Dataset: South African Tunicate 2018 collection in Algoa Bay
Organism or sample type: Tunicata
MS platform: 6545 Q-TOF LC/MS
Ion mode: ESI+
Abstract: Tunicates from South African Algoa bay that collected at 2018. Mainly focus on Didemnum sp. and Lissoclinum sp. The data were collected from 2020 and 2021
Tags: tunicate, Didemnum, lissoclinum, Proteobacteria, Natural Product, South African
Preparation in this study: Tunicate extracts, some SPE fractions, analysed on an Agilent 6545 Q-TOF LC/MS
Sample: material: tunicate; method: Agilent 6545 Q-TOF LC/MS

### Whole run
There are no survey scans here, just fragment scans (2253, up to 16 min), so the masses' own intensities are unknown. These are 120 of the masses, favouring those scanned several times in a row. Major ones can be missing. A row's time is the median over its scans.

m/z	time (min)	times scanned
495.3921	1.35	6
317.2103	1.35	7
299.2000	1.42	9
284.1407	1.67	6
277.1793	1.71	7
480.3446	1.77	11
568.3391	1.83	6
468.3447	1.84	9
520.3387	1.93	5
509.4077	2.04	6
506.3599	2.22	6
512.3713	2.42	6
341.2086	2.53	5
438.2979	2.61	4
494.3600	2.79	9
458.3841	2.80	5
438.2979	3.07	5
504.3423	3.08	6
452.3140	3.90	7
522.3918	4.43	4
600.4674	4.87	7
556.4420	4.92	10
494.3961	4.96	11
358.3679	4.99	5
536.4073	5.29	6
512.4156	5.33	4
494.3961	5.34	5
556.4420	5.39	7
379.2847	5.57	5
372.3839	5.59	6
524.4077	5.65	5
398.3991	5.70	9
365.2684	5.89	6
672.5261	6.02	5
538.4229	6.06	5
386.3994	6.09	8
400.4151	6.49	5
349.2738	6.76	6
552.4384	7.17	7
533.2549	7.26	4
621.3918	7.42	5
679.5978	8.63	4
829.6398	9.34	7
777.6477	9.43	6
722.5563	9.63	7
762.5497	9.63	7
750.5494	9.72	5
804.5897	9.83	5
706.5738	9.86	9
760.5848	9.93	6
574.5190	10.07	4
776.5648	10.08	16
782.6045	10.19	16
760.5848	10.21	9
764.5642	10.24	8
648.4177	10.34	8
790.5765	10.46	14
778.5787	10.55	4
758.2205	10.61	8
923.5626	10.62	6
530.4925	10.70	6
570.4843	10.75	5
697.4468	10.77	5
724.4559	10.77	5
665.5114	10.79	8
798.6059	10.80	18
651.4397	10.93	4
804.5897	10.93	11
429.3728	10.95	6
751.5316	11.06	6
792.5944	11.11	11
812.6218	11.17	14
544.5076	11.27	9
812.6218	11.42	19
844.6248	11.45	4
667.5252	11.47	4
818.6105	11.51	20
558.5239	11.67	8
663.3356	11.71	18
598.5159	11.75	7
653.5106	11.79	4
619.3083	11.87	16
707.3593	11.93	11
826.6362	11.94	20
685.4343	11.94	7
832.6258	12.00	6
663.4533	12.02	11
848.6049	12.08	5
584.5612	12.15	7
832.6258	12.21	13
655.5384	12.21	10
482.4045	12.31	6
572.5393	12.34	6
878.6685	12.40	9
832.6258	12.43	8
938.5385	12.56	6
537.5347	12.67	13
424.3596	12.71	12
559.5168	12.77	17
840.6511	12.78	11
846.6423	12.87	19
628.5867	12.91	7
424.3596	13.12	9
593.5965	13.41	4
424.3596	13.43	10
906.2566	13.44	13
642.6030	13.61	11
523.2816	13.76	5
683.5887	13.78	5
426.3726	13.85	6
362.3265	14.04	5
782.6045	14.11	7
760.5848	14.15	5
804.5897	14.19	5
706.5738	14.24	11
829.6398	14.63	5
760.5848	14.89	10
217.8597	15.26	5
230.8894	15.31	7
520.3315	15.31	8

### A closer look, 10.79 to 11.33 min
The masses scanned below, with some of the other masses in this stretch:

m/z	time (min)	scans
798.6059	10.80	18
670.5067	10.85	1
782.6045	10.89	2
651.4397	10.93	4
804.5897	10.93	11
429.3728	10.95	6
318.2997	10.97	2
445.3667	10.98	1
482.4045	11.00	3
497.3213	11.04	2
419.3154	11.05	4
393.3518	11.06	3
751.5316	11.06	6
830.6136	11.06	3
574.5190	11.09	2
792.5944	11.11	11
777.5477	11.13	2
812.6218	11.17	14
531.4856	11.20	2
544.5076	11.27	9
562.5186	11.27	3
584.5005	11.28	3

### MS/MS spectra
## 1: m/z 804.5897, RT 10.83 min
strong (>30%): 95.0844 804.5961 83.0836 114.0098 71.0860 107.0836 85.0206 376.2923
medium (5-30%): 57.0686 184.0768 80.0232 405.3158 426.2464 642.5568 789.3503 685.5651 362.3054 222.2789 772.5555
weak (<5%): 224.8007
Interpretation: Low-mass fragments fit 95.0844 C7H11+, 80.0232 C3H2N3+, 71.0860 C5H11+.

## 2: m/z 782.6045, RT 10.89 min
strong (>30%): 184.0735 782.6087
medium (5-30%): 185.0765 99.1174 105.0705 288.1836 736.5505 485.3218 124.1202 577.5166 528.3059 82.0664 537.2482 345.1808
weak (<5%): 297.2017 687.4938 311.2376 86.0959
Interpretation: Tentative composition C45H85NO7P+.
Peak formulas, by exact mass:
  782.6087 C45H85NO7P+ precursor
  577.5166 C37H69O4+
  528.3059 C27H47NO7P+
  345.1808 C17H30O5P+
  184.0735 C5H15NO4P+
  105.0705 C8H9+
  99.1174 C7H15+

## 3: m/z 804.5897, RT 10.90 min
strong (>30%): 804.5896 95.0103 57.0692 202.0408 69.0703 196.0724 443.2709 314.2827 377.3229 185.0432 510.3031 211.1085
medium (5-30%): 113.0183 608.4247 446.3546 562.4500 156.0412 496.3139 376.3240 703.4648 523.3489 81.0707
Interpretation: Tentative composition C45H84NNaO7P+.
Peak formulas, by exact mass:
  804.5896 C45H84NNaO7P+ precursor
  703.4648 C39H69NaO7P+
  523.3489 C28H53NaO5P+
  496.3139 C25H48NNaO5P+
  95.0103 C3H4NaO2+
  69.0703 C5H9+
  57.0692 C4H9+

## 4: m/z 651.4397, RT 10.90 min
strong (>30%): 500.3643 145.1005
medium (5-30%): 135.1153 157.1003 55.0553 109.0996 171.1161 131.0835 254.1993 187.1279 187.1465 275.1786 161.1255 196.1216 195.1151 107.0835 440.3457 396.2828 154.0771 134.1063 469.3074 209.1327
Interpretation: Low-mass fragments fit 171.1161 C13H15+, 157.1003 C12H13+, 145.1005 C11H13+.

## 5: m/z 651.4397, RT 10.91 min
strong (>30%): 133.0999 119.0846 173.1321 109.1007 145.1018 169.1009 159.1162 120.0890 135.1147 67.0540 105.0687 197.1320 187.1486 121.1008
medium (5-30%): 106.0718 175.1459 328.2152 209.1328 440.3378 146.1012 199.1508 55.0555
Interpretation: Low-mass fragments fit 173.1321 C13H17+, 169.1009 C13H13+, 159.1162 C12H15+, 133.0999 C10H13+, 121.1008 C9H13+, 119.0846 C9H11+, 109.1007 C8H13+, 105.0687 C8H9+, 67.0540 C5H7+.

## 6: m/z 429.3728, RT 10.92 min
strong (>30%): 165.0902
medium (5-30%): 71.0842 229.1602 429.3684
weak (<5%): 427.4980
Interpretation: Tentative composition C29H49O2+.
Peak formulas, by exact mass:
  429.3684 C29H49O2+ precursor
  165.0902 C10H13O2+

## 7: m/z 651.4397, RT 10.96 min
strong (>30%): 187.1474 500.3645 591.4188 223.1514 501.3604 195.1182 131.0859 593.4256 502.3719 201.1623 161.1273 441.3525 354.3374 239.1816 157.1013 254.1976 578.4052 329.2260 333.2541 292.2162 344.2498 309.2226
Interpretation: Mass differences fit C2H4O2 to 591.4188. Low-mass fragments fit 157.1013 C12H13+, 131.0859 C10H11+.

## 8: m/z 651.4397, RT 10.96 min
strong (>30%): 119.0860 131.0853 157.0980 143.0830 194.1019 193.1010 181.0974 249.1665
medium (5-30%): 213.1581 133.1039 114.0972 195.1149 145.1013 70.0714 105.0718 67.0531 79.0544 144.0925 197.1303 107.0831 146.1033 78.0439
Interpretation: Low-mass fragments fit 145.1013 C11H13+, 131.0853 C10H11+, 119.0860 C9H11+, 79.0544 C6H7+.

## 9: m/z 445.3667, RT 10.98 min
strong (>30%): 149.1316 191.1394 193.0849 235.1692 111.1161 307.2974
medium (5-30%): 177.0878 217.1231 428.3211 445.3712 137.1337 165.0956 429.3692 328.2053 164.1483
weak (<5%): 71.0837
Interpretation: Low-mass fragments fit 149.1316 C11H17+, 111.1161 C8H15+.

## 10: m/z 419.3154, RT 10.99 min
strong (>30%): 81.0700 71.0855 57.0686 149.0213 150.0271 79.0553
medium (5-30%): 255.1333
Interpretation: Likely formula C26H42O4 ([M+H]+, ion C26H43O4+).

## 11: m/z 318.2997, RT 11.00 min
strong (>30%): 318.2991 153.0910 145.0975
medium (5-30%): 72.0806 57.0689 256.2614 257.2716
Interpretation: Composition C18H40NO3+; not identified further.
Peak formulas, by exact mass:
  318.2991 C18H40NO3+ precursor
  256.2614 C16H34NO+
  72.0806 C4H10N+
  57.0689 C4H9+

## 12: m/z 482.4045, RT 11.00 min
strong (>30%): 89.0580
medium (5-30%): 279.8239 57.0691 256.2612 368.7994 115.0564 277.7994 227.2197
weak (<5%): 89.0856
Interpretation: Composition C25H56NO7+; not identified further. This scan alone may not settle the call. Much of the strong signal is not assigned to this ion.

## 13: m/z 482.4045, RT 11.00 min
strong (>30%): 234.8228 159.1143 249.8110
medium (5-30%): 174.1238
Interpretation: Tentative composition C25H56NO7+. This scan alone may not settle the call. Much of the strong signal is not assigned to this ion.

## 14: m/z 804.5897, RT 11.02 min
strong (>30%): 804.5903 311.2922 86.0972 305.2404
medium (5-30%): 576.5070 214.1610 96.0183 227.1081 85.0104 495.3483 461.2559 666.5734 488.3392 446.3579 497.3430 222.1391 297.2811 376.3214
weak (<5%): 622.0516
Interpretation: Tentative composition C47H83NO7P+.

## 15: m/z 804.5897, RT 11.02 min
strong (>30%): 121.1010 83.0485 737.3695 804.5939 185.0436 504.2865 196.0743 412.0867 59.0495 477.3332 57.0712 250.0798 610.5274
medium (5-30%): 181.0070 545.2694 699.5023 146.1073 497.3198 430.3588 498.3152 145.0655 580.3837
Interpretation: Tentatively the lipid PE 42:5 (C47H84NO8P, [M+H-H2O]+).
Peak formulas, by exact mass:
  804.5939 C47H83NO7P+ precursor
  610.5274 C37H73NO3P+
  580.3837 C33H57O6P+•
  504.2865 C28H43NO5P+
  477.3332 C25H50O6P+
  196.0743 C13H10NO+
  121.1010 C9H13+
  83.0485 C5H7O+
  59.0495 C3H7O+

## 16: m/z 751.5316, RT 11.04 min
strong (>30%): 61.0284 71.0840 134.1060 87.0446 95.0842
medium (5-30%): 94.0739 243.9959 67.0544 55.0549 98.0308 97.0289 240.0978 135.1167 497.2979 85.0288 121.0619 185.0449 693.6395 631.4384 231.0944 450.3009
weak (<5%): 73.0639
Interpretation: Low-mass fragments fit 135.1167 C10H15+, 97.0289 C5H5O2+, 87.0446 C4H7O2+, 85.0288 C4H5O2+, 67.0544 C5H7+, 61.0284 C2H5O2+, 55.0549 C4H7+.

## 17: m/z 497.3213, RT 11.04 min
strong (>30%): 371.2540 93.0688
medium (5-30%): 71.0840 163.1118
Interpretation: Tentative composition C29H46NaO5+. This scan alone may not settle the call.
Peak formulas, by exact mass:
  371.2540 C22H36NaO3+
  163.1118 C11H15O+
  93.0688 C7H9+

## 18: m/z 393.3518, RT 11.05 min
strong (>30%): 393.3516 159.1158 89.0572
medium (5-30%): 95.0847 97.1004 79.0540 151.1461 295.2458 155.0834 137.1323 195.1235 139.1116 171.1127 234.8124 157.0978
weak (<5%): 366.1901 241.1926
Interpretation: Low-mass fragments fit 159.1158 C12H15+, 139.1116 C9H15O+, 137.1323 C10H17+, 97.1004 C7H13+, 95.0847 C7H11+, 79.0540 C6H7+.

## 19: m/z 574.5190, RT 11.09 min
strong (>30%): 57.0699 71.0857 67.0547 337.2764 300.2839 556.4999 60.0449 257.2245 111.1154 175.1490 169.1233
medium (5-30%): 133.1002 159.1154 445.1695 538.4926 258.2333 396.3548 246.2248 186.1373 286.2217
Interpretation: Tentative composition C37H68NO3+. This scan alone may not settle the call.
Peak formulas, by exact mass:
  258.2333 C19H30+•
  257.2245 C19H29+
  159.1154 C12H15+
  133.1002 C10H13+
  71.0857 C5H11+
  67.0547 C5H7+
  60.0449 C2H6NO+
  57.0699 C4H9+

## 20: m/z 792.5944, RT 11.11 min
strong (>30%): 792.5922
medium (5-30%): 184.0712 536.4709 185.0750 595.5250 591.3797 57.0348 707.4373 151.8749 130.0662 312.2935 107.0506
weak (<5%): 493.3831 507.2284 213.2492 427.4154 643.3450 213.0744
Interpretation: ether phosphatidylcholine; PC O-38:6; C46H82NO7P; [M+H]+. Sum composition; the individual chains are not resolved.
Peak formulas, by exact mass:
  792.5922 C46H83NO7P+ precursor
  591.3797 C34H56O6P+

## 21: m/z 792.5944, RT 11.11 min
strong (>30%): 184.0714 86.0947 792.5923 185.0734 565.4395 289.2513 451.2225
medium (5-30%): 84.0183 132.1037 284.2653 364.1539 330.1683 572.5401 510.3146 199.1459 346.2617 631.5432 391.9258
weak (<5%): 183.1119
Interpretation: ether phosphatidylcholine; PC O-38:6; C46H82NO7P; [M+H]+. Sum composition; the individual chains are not resolved.
Peak formulas, by exact mass:
  792.5923 C46H83NO7P+ precursor
  572.5401 C38H70NO2+
  565.4395 C34H62O4P+
  451.2225 C24H36O6P+
  289.2513 C20H33O+

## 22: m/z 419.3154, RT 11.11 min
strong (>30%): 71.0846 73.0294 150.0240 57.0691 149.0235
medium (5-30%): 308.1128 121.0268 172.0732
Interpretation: Likely formula C26H42O4 ([M+H]+, ion C26H43O4+).
Possible structures for C26H42O4 [M+H]+ (probability):
  Diisononyl phthalate, CC(C)CCCCCCOC(=O)c1ccccc1C(=O)OCCCCCCC(C)C: 0.24
  Octyl decyl phthalate, CCCCCCCCCCOC(=O)c1ccccc1C(=O)OCCCCCCCC: 0.07
  CC(C)CCCCCCCCOC(=O)c1ccccc1C(=O)OCCCCC(C)C: 0.03
  Bis(3,5,5-trimethylhexyl) phthalate, CC(CCOC(=O)c1ccccc1C(=O)OCCC(C)CC(C)(C)C)CC(C)(C)C: 0.03
  not listed: 0.63
Peak formulas, by exact mass:
  149.0235 C8H5O3+
  71.0846 C5H11+
  57.0691 C4H9+

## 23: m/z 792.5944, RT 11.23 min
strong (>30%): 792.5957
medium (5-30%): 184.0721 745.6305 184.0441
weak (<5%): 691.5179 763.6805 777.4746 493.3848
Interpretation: Level 3: PC O-38:6 | C46H82NO7P | [M+H]+. Only the total of carbons and double bonds is known.
Peak formulas, by exact mass:
  792.5957 C46H83NO7P+ precursor
  691.5179 C45H72O3P+
  184.0721 C5H15NO4P+

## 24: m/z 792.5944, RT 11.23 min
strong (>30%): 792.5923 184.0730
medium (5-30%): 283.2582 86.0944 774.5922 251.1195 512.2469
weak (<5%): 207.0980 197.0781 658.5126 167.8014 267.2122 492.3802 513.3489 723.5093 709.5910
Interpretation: ether phosphatidylcholine; PC O-38:6; C46H82NO7P; [M+H]+. Sum composition; the individual chains are not resolved.
Peak formulas, by exact mass:
  792.5923 C46H83NO7P+ precursor
  492.3802 C26H55NO5P+
  184.0730 C5H15NO4P+

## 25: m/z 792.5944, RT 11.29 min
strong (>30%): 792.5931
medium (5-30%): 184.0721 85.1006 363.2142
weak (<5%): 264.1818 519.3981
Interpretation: [M+H]+ of PC O-38:6, C46H82NO7P (rule-based lipid annotation). Sum composition; the individual chains are not resolved.
Peak formulas, by exact mass:
  792.5931 C46H83NO7P+ precursor
  184.0721 C5H15NO4P+
  85.1006 C6H13+

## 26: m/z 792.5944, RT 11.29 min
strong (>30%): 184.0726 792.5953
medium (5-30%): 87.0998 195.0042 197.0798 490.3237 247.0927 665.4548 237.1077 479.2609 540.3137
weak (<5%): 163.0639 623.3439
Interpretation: [M+H]+ of PC O-38:6, C46H82NO7P (rule-based lipid annotation). Only the total of carbons and double bonds is known.
Peak formulas, by exact mass:
  792.5953 C46H83NO7P+ precursor
  665.4548 C38H66O7P+
  247.0927 C7H20O7P+
  197.0798 C10H13O4+
  195.0042 C5H8O6P+
  184.0726 C5H15NO4P+

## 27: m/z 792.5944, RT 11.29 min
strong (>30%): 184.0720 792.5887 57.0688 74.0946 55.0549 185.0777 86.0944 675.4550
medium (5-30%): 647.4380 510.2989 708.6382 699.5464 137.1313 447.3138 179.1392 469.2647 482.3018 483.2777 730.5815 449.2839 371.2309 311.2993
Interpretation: Level 3: PC O-38:6 | C46H82NO7P | [M+H]+. Sum composition; the individual chains are not resolved.
Peak formulas, by exact mass:
  792.5887 C46H83NO7P+ precursor
  699.5464 C44H76O4P+
  647.4380 C38H64O6P+
  510.2989 C27H45NO6P+
  482.3018 C26H45NO5P+
  184.0720 C5H15NO4P+
  137.1313 C10H17+
  57.0688 C4H9+
  55.0549 C4H7+

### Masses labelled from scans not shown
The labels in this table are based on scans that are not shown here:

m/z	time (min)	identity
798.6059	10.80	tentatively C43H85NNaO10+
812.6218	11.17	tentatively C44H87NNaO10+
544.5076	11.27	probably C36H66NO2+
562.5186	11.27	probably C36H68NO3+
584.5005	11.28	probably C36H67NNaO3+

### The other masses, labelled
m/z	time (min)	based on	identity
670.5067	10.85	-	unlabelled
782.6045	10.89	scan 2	tentatively C45H85NO7P+
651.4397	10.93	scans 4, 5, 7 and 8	unlabelled
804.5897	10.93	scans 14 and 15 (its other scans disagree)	tentatively PE 42:5, C47H84NO8P [M+H-H2O]+
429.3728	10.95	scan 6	tentatively C29H49O2+
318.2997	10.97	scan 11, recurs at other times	C18H40NO3+ (perhaps background, or a peak's tail)
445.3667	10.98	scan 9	unlabelled
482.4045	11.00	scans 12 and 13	probably C25H56NO7+ (the spectrum may be mixed)
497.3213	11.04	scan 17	tentatively C29H46NaO5+
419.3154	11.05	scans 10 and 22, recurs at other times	probably C26H42O4 [M+H]+ (perhaps background, or a peak's tail)
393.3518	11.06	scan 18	unlabelled
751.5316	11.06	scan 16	unlabelled
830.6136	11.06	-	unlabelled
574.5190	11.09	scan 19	tentatively C37H68NO3+
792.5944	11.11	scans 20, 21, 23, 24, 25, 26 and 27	PC O-38:6, C46H82NO7P [M+H]+
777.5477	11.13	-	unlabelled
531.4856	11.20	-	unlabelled